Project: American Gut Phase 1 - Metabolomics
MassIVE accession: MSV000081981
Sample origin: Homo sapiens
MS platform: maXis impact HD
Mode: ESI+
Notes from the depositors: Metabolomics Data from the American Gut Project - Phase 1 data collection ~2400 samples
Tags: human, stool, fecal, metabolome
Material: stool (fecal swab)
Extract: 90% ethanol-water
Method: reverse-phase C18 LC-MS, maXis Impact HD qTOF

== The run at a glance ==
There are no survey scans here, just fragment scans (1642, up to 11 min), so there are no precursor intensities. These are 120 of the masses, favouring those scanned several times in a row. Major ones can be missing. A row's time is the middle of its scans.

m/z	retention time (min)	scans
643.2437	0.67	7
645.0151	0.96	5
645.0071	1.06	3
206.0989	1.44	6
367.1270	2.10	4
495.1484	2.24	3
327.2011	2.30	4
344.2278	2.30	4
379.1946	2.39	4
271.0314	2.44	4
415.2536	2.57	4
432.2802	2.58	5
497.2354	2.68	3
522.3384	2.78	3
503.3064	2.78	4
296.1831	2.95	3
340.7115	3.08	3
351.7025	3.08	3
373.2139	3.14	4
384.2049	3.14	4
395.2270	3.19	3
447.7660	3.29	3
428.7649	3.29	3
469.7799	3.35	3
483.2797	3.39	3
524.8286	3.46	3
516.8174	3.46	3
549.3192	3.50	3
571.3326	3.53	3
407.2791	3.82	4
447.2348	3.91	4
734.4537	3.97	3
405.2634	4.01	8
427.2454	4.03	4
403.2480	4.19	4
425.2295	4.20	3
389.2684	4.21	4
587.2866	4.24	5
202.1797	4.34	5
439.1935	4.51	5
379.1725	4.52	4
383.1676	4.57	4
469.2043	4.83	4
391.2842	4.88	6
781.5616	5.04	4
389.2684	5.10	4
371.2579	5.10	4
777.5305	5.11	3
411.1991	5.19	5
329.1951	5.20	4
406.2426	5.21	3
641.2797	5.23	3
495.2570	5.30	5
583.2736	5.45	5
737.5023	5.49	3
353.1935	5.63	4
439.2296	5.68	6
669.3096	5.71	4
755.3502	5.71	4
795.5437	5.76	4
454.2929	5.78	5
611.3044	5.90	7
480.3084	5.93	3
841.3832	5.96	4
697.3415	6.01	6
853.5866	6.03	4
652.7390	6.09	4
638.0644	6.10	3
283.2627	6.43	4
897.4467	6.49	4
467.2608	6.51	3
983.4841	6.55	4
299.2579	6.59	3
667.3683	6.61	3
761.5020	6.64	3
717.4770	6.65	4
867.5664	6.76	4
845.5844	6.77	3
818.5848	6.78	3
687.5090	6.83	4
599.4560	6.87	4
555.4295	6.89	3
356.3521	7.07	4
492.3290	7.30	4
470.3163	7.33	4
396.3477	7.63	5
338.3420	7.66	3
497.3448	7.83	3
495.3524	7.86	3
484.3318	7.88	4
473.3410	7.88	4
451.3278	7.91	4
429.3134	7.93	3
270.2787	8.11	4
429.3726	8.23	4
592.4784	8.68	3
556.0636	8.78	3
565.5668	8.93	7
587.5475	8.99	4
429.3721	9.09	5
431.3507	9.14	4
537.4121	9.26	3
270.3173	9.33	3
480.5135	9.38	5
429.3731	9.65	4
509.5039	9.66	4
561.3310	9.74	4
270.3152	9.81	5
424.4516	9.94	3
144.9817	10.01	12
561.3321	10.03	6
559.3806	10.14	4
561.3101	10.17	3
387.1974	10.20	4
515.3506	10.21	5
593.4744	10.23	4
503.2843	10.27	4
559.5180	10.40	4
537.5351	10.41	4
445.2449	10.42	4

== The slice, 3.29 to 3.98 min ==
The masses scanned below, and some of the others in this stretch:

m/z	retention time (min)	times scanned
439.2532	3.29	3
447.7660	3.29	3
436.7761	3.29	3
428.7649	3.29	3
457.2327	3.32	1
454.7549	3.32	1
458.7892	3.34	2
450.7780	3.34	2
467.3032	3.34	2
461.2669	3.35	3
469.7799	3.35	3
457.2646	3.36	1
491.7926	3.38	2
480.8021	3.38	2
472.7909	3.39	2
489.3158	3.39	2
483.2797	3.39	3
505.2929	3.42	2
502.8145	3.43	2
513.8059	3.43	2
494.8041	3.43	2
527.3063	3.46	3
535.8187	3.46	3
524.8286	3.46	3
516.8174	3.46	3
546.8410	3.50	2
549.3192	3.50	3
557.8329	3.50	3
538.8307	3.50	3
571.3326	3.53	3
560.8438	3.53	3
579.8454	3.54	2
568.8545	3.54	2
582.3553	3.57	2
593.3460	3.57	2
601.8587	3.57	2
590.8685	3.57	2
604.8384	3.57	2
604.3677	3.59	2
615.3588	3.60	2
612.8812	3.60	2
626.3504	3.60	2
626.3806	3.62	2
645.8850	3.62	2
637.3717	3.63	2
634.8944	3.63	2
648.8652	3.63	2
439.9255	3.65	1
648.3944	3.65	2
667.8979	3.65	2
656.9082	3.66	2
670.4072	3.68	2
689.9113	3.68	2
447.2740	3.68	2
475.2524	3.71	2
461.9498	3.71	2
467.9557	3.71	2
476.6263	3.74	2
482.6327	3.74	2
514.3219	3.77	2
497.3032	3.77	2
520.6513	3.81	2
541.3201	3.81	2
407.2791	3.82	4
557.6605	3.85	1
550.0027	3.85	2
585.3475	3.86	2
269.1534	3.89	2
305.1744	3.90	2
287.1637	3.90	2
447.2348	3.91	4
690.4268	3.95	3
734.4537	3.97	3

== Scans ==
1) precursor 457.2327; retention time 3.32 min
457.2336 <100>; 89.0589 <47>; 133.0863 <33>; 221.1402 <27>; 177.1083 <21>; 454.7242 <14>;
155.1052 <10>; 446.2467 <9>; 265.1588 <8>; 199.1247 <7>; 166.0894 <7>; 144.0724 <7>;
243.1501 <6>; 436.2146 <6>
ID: Best ion formula, uncertain: C25H33N2O6+. Another ion of the same compound would help confirm this.

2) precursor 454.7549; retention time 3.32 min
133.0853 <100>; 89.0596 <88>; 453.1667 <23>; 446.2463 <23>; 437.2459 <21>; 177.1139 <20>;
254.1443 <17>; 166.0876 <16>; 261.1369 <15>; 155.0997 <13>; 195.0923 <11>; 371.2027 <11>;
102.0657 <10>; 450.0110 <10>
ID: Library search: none. Formula: undetermined. By mass alone: 133.0853 C6H13O3+, 102.0657 C3H8N3O+, 89.0596 C4H9O2+. Commonly read as 133.0853 (polyethylene glycol unit), 89.0596 (polyethylene glycol unit), though other structures fit.

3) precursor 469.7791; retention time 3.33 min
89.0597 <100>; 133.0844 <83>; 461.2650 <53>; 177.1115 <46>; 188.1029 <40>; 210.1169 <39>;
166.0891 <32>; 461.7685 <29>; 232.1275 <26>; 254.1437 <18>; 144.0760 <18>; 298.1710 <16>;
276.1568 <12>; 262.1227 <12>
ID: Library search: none. Formula: undetermined. By mass alone: 144.0760 C5H10N3O2+, 89.0597 C4H9O2+. Commonly read as 89.0597 (polyethylene glycol unit), though other structures fit.

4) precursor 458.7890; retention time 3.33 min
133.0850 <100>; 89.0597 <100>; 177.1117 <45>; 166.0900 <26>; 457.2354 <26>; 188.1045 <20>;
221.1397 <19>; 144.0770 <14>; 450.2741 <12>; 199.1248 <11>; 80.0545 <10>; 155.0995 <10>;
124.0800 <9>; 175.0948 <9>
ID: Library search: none. Formula: undetermined. By mass alone: 133.0850 C6H13O3+, 89.0597 C4H9O2+. Commonly read as 133.0850 (polyethylene glycol unit), 89.0597 (polyethylene glycol unit), though other structures fit.

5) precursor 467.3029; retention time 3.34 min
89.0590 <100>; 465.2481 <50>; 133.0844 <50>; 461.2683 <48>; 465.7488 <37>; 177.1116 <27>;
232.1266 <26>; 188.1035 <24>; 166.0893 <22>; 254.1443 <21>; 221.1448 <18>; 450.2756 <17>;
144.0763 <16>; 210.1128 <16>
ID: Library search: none. Formula: undetermined. Mass differences fit NH3 to 450.2756. By mass alone: 144.0763 C5H10N3O2+, 89.0590 C4H9O2+. Commonly read as 89.0590 (polyethylene glycol unit), though other structures fit.

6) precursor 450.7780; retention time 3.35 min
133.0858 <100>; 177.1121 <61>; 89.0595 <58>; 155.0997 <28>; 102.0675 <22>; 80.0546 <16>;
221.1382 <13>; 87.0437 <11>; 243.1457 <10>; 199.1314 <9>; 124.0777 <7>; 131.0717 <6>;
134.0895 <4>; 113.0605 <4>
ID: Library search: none. Formula: undetermined. By mass alone: 133.0858 C6H13O3+, 89.0595 C4H9O2+, 87.0437 C4H7O2+. Commonly read as 133.0858 (polyethylene glycol unit), 89.0595 (polyethylene glycol unit), though other structures fit.

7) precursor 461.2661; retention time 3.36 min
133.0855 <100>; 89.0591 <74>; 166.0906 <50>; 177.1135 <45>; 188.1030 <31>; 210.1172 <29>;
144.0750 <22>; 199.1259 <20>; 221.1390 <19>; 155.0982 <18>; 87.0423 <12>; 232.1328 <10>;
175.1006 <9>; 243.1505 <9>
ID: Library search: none. Formula: undetermined. By mass alone: 133.0855 C6H13O3+, 89.0591 C4H9O2+. Commonly read as 133.0855 (polyethylene glycol unit), 89.0591 (polyethylene glycol unit), though other structures fit.

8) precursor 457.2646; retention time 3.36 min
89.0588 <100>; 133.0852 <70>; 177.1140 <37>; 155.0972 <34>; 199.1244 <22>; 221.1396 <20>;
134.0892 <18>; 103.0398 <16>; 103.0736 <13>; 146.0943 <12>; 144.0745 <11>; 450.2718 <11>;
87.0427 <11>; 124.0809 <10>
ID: Composition C20H41O11+; not identified further. This scan alone may not settle the call.

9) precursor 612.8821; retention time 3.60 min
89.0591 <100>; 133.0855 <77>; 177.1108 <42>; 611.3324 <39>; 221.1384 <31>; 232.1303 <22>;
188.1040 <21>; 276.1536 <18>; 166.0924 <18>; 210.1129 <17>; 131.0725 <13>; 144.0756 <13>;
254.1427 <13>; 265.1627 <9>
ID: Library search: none. Formula: undetermined. By mass alone: 144.0756 C5H10N3O2+, 133.0855 C6H13O3+, 89.0591 C4H9O2+. Commonly read as 133.0855 (polyethylene glycol unit), 89.0591 (polyethylene glycol unit), though other structures fit.

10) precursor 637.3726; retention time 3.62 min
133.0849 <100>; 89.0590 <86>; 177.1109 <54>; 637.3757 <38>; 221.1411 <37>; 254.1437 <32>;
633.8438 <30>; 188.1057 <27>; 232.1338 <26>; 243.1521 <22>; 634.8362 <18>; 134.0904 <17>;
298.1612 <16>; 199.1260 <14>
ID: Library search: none. Formula: undetermined. By mass alone: 89.0590 C4H9O2+. Commonly read as 89.0590 (polyethylene glycol unit), though other structures fit.

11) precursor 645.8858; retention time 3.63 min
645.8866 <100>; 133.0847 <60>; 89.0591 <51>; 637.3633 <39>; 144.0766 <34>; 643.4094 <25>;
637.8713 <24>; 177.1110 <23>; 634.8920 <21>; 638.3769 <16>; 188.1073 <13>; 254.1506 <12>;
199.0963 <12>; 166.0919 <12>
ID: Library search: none. Formula: undetermined. By mass alone: 89.0591 C4H9O2+. Commonly read as 89.0591 (polyethylene glycol unit), though other structures fit.

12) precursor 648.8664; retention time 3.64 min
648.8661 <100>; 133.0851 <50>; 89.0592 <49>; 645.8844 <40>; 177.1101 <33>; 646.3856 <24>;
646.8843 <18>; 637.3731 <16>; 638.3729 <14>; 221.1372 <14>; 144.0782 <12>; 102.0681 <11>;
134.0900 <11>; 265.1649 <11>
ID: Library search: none. Formula: undetermined. By mass alone: 133.0851 C6H13O3+, 89.0592 C4H9O2+. Commonly read as 133.0851 (polyethylene glycol unit), 89.0592 (polyethylene glycol unit), though other structures fit.

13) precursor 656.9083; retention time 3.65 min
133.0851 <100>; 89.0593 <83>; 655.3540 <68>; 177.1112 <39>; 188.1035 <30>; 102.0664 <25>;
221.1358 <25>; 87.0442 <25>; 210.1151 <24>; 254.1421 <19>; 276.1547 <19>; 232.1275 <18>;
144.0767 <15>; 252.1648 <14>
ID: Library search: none. Formula: undetermined. By mass alone: 133.0851 C6H13O3+, 89.0593 C4H9O2+, 87.0442 C4H7O2+. Commonly read as 133.0851 (polyethylene glycol unit), 89.0593 (polyethylene glycol unit), though other structures fit.

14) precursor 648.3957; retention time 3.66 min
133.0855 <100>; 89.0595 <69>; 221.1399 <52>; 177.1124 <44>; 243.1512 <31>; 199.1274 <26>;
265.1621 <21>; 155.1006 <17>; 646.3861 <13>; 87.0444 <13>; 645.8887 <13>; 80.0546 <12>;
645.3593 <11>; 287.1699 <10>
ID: Best ion formula, uncertain: C32H58NO12+. This scan alone may not settle the call. (p = 0.80).
Peak formulas, by exact mass: 221.1399: C13H19NO2+•; 177.1124: C8H17O4+; 133.0855: C6H13O3+; 89.0595: C4H9O2+; 87.0444: C4H7O2+

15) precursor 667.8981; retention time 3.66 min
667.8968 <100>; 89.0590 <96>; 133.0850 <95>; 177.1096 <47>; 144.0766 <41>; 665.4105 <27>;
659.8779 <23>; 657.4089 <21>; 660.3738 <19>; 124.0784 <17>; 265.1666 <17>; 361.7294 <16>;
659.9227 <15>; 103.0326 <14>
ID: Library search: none. Formula: undetermined. By mass alone: 89.0590 C4H9O2+. Commonly read as 89.0590 (polyethylene glycol unit), though other structures fit.

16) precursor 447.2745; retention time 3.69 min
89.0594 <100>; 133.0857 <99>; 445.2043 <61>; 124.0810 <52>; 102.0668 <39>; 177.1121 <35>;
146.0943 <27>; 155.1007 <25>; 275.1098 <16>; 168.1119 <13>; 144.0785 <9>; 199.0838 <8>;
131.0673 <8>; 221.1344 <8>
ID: Best ion formula, uncertain: C26H39O6+. This scan alone may not settle the call. (p = 0.73)

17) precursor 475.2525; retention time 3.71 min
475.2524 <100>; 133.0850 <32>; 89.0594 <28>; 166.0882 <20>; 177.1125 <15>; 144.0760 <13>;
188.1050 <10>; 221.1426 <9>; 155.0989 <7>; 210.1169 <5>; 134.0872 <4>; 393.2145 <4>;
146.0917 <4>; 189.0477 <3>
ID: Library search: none. Formula: undetermined. By mass alone: 146.0917 C5H12N3O2+, 144.0760 C5H10N3O2+, 89.0594 C4H9O2+. Commonly read as 89.0594 (polyethylene glycol unit), though other structures fit.

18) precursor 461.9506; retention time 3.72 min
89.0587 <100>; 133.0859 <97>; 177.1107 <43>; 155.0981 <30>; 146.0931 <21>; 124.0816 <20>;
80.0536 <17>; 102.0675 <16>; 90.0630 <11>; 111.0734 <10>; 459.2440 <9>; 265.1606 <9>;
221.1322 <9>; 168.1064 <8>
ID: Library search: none. Formula: undetermined. By mass alone: 133.0859 C6H13O3+, 89.0587 C4H9O2+. Commonly read as 133.0859 (polyethylene glycol unit), 89.0587 (polyethylene glycol unit), though other structures fit.

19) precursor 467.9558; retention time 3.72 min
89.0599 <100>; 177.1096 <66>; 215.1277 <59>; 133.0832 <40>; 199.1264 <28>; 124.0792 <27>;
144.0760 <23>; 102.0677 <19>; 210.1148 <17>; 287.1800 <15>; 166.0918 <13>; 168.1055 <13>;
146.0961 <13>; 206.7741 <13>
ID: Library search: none. Formula: undetermined. By mass alone: 146.0961 C10H12N+, 144.0760 C5H10N3O2+, 89.0599 C4H9O2+. Commonly read as 89.0599 (polyethylene glycol unit), though other structures fit.

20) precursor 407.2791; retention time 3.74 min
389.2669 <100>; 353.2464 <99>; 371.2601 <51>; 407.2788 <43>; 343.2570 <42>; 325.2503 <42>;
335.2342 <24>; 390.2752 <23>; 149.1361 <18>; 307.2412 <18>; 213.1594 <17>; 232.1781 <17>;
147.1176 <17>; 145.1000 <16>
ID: C24H39O5+; most likely C24H38O5 as [M+H]+. No structure assigned. (p = 0.72).
Structure candidates for C24H38O5 [M+H]+, most likely first: CC1CC(=O)C(C)(CCC(=O)O)C2CCC3(C)C(C(C)CCC(=O)O)CCC3C12, p=0.04; 3alpha,12beta-Dihydroxy-11-oxo-5beta-cholan-24-oic Acid, CC(CCC(=O)O)C1CCC2C3CCC4CC(O)CCC4(C)C3C(=O)C(O)C12C, p=0.04; 3-alpha-7-beta-12-keto, CC(CCC(=O)O)C1CCC2C3C(O)CC4CC(O)CCC4(C)C3CC(=O)C12C, p=0.03; not listed, p=0.89
Peak formulas, by exact mass: 407.2788: precursor; 390.2752: C24H38O4+•; 389.2669: C24H37O4+ (H2O lost); 353.2464: C24H33O2+ (3 H2O lost); 335.2342: C24H31O+; 325.2503: C23H33O+; 307.2412: C23H31+; 145.1000: C11H13+

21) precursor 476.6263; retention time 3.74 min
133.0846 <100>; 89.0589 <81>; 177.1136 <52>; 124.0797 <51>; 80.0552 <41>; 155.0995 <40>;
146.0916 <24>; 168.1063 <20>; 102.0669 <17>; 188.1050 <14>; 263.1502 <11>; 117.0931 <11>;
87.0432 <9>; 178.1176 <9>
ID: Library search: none. Formula: undetermined. By mass alone: 146.0916 C5H12N3O2+, 89.0589 C4H9O2+, 87.0432 C4H7O2+. Commonly read as 89.0589 (polyethylene glycol unit), though other structures fit.

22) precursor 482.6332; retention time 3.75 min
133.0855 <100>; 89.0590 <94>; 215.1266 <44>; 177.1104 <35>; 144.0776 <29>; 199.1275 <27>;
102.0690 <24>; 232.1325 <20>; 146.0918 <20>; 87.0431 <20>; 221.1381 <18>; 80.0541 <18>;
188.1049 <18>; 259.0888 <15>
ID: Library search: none. Formula: undetermined. By mass alone: 146.0918 C5H12N3O2+, 133.0855 C6H13O3+, 89.0590 C4H9O2+, 87.0431 C4H7O2+. Commonly read as 133.0855 (polyethylene glycol unit), 89.0590 (polyethylene glycol unit), though other structures fit.

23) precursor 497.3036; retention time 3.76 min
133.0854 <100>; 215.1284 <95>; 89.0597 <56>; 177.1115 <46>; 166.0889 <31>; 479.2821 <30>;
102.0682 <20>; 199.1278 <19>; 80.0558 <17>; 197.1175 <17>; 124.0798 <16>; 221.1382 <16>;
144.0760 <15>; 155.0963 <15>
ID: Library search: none. Formula: undetermined. By mass alone: 144.0760 C5H10N3O2+, 133.0854 C6H13O3+, 89.0597 C4H9O2+. Commonly read as 133.0854 (polyethylene glycol unit), 89.0597 (polyethylene glycol unit), though other structures fit.

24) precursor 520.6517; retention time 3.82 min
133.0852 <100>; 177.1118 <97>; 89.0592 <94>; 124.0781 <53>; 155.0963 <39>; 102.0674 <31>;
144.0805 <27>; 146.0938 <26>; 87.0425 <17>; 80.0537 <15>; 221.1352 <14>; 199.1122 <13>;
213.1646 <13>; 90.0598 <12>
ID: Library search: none. Formula: undetermined. By mass alone: 144.0805 C10H10N+, 133.0852 C6H13O3+, 89.0592 C4H9O2+. Commonly read as 133.0852 (polyethylene glycol unit), 89.0592 (polyethylene glycol unit), though other structures fit.

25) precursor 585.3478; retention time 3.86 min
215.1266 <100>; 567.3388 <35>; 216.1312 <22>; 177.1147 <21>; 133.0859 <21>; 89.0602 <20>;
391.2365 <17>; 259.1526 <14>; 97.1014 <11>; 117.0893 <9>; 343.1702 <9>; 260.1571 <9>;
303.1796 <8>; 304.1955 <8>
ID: C27H53O13+; most likely C27H52O13 as [M+H]+. No structure assigned. This scan alone may not settle the call. (p = 0.73).
Structure candidates for C27H52O13 [M+H]+, most likely first: O=C(O)CCCCCCCC(=O)OCCOCCOCCOCCOCCOCCOCCOCCOCCO (in silico), p=0.07; C#CCOCCOCCOCCOCCOCCOCCOCCOCCOCCOCCOCCOCCO, p=0.05; not listed, p=0.88
Peak formulas, by exact mass: 303.1796: C15H27O6+; 259.1526: C13H23O5+; 215.1266: C11H19O4+; 133.0859: C6H13O3+; 97.1014: C7H13+; 89.0602: C4H9O2+

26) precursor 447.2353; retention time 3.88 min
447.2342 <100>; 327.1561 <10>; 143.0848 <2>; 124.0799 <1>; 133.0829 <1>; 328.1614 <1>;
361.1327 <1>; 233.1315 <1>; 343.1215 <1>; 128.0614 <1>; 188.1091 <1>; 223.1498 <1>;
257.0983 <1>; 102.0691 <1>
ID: [M+Na]+ of C23H36O7; best candidate, uncertain: pravastatin, CCC(C)C(=O)OC1CC(O)C=C2C=CC(C)C(CCC(O)CC(O)CC(=O)O)C21. (p = 0.58).
Structure candidates for C23H36O7 [M+Na]+, most likely first: pravastatin, CCC(C)C(=O)OC1CC(O)C=C2C=CC(C)C(CCC(O)CC(O)CC(=O)O)C21, p=0.58; CCC(C)C(=O)OC1CC=CC2=CC(O)C(C)C(CCC(O)CC(O)CC(=O)O)C21, p=0.06; CCC(C)C(=O)OC1CC(O)C=C2C=CC(C)C(CCCCC(O)C(O)C(=O)O)C21, p=0.03; not listed, p=0.33
Peak formulas, by exact mass: 447.2342: precursor; 327.1561: C18H24NaO4+; 257.0983: C10H18NaO6+; 233.1315: C18H17+; 143.0848: C11H11+; 128.0614: C10H8+•

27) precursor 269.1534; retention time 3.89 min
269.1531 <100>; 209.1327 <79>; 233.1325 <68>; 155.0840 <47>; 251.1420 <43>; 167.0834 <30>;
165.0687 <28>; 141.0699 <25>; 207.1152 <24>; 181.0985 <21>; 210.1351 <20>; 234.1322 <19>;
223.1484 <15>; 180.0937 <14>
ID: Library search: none. Formula: undetermined. Mass differences fit H2O to 251.1420, 2 H2O to 233.1325, CH2O2 to 223.1484, C2H4O2 to 209.1327. By mass alone: 141.0699 C11H9+.

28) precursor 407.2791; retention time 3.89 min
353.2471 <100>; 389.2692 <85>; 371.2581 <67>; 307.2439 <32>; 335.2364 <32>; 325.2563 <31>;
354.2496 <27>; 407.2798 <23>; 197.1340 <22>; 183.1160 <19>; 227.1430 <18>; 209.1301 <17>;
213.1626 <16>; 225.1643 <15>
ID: Composition C24H39O5+; not identified further. This scan alone may not settle the call.

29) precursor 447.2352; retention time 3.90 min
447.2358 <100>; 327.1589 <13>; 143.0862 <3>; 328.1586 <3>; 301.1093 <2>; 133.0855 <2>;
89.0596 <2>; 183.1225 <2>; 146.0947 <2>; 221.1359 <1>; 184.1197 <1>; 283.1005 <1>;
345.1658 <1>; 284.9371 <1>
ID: Tentatively pravastatin, CCC(C)C(=O)OC1CC(O)C=C2C=CC(C)C(CCC(O)CC(O)CC(=O)O)C21 or a related isomer (C23H36O7, [M+Na]+). (p = 0.68).
Structure candidates for C23H36O7 [M+Na]+, most likely first: pravastatin, CCC(C)C(=O)OC1CC(O)C=C2C=CC(C)C(CCC(O)CC(O)CC(=O)O)C21, p=0.35; CC(C)CC(=O)OC1CC(O)C=C2C=CC(C)C(CCC(O)CC(O)CC(=O)O)C21, p=0.07; CCC(C)C(=O)OC1CC(O)C=C2C=CC(C)C(CCCCC(O)C(O)C(=O)O)C21, p=0.05; CC1C=CC2=CC(O)CC(OC(=O)C(C)(C)C)C2C1CCC(O)CC(O)CC(=O)O, p=0.05; CCC(C)C(=O)OC1CC=CC2=CC(O)C(C)C(CCC(O)CC(O)CC(=O)O)C21, p=0.04; not listed, p=0.44
Peak formulas, by exact mass: 447.2358: precursor; 345.1658: C18H26NaO5+; 327.1589: C20H23O4+; 133.0855: C6H13O3+; 89.0596: C4H9O2+

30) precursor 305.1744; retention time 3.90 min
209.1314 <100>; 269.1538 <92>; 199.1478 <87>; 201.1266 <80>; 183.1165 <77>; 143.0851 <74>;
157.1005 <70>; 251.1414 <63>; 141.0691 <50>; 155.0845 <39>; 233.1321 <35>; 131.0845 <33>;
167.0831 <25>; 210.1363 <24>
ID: C18H25O4+; most likely C18H24O4 as [M+H]+. No structure assigned. (p = 0.81).
Peak formulas, by exact mass: 251.1414: C18H19O+ (3 H2O lost); 233.1321: C18H17+; 209.1314: C16H17+; 201.1266: C14H17O+; 199.1478: C15H19+; 183.1165: C14H15+; 157.1005: C12H13+; 155.0845: C12H11+; 143.0851: C11H11+; 141.0691: C11H9+; 131.0845: C10H11+

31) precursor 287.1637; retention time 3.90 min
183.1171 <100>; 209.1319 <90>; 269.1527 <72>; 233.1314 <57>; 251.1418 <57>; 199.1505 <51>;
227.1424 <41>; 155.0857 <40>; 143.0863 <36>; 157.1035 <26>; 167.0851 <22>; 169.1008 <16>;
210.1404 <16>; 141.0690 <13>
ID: Appears at about the same time as scan 30, and the two masses fit one molecule, C18H24O4, as [M+H]+ there and [M+H-H2O]+ here. Going by this scan only: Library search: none. Formula: undetermined. Mass differences fit H2O to 269.1527, 2 H2O to 251.1418, 3 H2O to 233.1314, C2H4O2 to 227.1424. By mass alone: 169.1008 C13H13+, 141.0690 C11H9+.

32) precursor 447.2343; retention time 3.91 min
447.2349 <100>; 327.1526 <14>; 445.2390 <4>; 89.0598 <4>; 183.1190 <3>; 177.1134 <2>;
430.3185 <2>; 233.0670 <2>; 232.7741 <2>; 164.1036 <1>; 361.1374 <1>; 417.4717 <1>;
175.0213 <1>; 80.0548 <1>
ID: Best ion formula, uncertain: C23H36NaO7+. This scan alone may not settle the call.

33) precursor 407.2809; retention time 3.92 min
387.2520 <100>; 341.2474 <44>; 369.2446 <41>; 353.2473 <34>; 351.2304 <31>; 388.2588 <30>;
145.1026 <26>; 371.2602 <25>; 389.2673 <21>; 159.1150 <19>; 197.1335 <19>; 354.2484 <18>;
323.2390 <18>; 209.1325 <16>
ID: Composition C24H39O5+; not identified further.

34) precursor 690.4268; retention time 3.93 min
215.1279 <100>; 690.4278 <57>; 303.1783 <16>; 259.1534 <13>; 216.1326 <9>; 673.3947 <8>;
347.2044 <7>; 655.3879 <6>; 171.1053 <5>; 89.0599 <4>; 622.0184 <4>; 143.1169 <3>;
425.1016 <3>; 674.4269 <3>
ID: C31H64NO15+; most likely C31H60O15 as [M+NH4]+. No structure assigned. (p = 0.90).
Structure candidates for C31H60O15 [M+NH4]+, most likely first: O=C(O)CCCCCCCC(=O)OCCOCCOCCOCCOCCOCCOCCOCCOCCOCCOCCO (in silico), p=0.19; not listed, p=0.81
Peak formulas, by exact mass: 690.4278: precursor; 655.3879: C31H59O14+ (H2O + NH3 lost); 347.2044: C17H31O7+; 303.1783: C15H27O6+; 259.1534: C13H23O5+; 215.1279: C11H19O4+

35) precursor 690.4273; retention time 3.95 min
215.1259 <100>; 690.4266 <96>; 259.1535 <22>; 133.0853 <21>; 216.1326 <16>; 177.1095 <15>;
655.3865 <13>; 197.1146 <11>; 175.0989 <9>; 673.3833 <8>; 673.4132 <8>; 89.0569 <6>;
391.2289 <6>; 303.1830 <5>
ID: C31H64NO15+; most likely C31H60O15 as [M+NH4]+. No structure assigned. This scan alone may not settle the call. (p = 0.88).
Structure candidates for C31H60O15 [M+NH4]+, most likely first: O=C(O)CCCCCCCC(=O)OCCOCCOCCOCCOCCOCCOCCOCCOCCOCCOCCO (in silico), p=0.16; not listed, p=0.84
Peak formulas, by exact mass: 690.4266: precursor; 655.3865: C31H59O14+ (H2O + NH3 lost); 259.1535: C13H23O5+; 215.1259: C11H19O4+; 133.0853: C6H13O3+

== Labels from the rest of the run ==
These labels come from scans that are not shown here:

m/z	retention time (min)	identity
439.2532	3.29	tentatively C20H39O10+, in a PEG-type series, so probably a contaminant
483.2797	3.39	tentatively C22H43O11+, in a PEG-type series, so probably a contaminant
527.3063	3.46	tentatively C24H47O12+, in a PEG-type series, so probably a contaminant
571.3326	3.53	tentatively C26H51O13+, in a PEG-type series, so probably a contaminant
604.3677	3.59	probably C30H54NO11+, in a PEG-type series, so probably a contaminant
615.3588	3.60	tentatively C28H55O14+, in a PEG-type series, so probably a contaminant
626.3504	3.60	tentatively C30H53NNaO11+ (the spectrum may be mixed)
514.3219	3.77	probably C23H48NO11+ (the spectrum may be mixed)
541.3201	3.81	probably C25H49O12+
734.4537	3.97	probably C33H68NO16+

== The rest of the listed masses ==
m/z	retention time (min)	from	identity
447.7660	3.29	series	probably an ethoxylated polymer, one of a series with steps of C2H4O
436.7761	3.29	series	probably an ethoxylated polymer, one of a series with steps of C2H4O
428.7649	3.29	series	probably an ethoxylated polymer, one of a series with steps of C2H4O
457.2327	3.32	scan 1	tentatively C25H33N2O6+
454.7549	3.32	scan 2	unknown
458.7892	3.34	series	probably an ethoxylated polymer, one of a series with steps of C2H4O
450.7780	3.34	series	probably an ethoxylated polymer, one of a series with steps of C2H4O
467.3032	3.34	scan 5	unknown
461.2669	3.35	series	probably an ethoxylated polymer, one of a series with steps of C2H4O
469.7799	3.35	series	probably an ethoxylated polymer, one of a series with steps of C2H4O
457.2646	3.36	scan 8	probably C20H41O11+
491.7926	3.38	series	probably an ethoxylated polymer, one of a series with steps of C2H4O
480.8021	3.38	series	probably an ethoxylated polymer, one of a series with steps of C2H4O
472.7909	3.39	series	probably an ethoxylated polymer, one of a series with steps of C2H4O
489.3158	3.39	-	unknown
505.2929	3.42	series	probably an ethoxylated polymer, one of a series with steps of C2H4O
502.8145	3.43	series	probably an ethoxylated polymer, one of a series with steps of C2H4O
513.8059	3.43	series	probably an ethoxylated polymer, one of a series with steps of C2H4O
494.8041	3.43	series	probably an ethoxylated polymer, one of a series with steps of C2H4O
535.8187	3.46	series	probably an ethoxylated polymer, one of a series with steps of C2H4O
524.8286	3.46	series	probably an ethoxylated polymer, one of a series with steps of C2H4O
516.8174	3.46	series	probably an ethoxylated polymer, one of a series with steps of C2H4O
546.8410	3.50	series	probably an ethoxylated polymer, one of a series with steps of C2H4O
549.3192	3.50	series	probably an ethoxylated polymer, one of a series with steps of C2H4O
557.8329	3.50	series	probably an ethoxylated polymer, one of a series with steps of C2H4O
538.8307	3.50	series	probably an ethoxylated polymer, one of a series with steps of C2H4O
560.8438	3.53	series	probably an ethoxylated polymer, one of a series with steps of C2H4O
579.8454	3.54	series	probably an ethoxylated polymer, one of a series with steps of C2H4O
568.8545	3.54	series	probably an ethoxylated polymer, one of a series with steps of C2H4O
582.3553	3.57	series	probably an ethoxylated polymer, one of a series with steps of C2H4O
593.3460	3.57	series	probably an ethoxylated polymer, one of a series with steps of C2H4O
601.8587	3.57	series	probably an ethoxylated polymer, one of a series with steps of C2H4O
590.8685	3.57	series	probably an ethoxylated polymer, one of a series with steps of C2H4O
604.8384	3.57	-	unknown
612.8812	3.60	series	probably an ethoxylated polymer, one of a series with steps of C2H4O
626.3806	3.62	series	probably an ethoxylated polymer, one of a series with steps of C2H4O
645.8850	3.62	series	probably an ethoxylated polymer, one of a series with steps of C2H4O
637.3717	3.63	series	probably an ethoxylated polymer, one of a series with steps of C2H4O
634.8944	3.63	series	probably an ethoxylated polymer, one of a series with steps of C2H4O
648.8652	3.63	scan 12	unknown
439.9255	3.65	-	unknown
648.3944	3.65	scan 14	tentatively C32H58NO12+, in a PEG-type series, so probably a contaminant
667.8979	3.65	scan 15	unknown
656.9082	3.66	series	probably an ethoxylated polymer, one of a series with steps of C2H4O
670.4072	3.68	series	probably an ethoxylated polymer, one of a series with steps of C2H4O
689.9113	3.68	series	probably an ethoxylated polymer, one of a series with steps of C2H4O
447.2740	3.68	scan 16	tentatively C26H39O6+, in a PEG-type series, so probably a contaminant
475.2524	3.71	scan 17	unknown
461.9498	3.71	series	probably an ethoxylated polymer, one of a series with steps of C2H4O
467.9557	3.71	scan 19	unknown
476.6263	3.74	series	probably an ethoxylated polymer, one of a series with steps of C2H4O
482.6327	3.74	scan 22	unknown
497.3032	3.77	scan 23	unknown
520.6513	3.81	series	probably an ethoxylated polymer, one of a series with steps of C2H4O
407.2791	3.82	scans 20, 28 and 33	probably C24H38O5 [M+H]+
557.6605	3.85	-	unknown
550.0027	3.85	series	probably an ethoxylated polymer, one of a series with steps of C2H4O
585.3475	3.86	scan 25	probably C27H52O13 [M+H]+
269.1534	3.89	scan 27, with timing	probably [M+H-2H2O]+ of the molecule that gives 305.1744 (C18H24O4)
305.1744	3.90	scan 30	probably C18H24O4 [M+H]+
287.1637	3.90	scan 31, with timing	probably [M+H-H2O]+ of the molecule that gives 305.1744 (C18H24O4)
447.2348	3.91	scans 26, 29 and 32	tentatively pravastatin, C23H36O7 [M+Na]+
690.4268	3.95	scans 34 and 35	probably C31H60O15 [M+NH4]+

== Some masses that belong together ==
- At 3.90 min, 3 masses probably come from one molecule, C18H24O4: 305.1744 [M+H]+, 287.1637 [M+H-H2O]+ and 269.1534 [M+H-2H2O]+.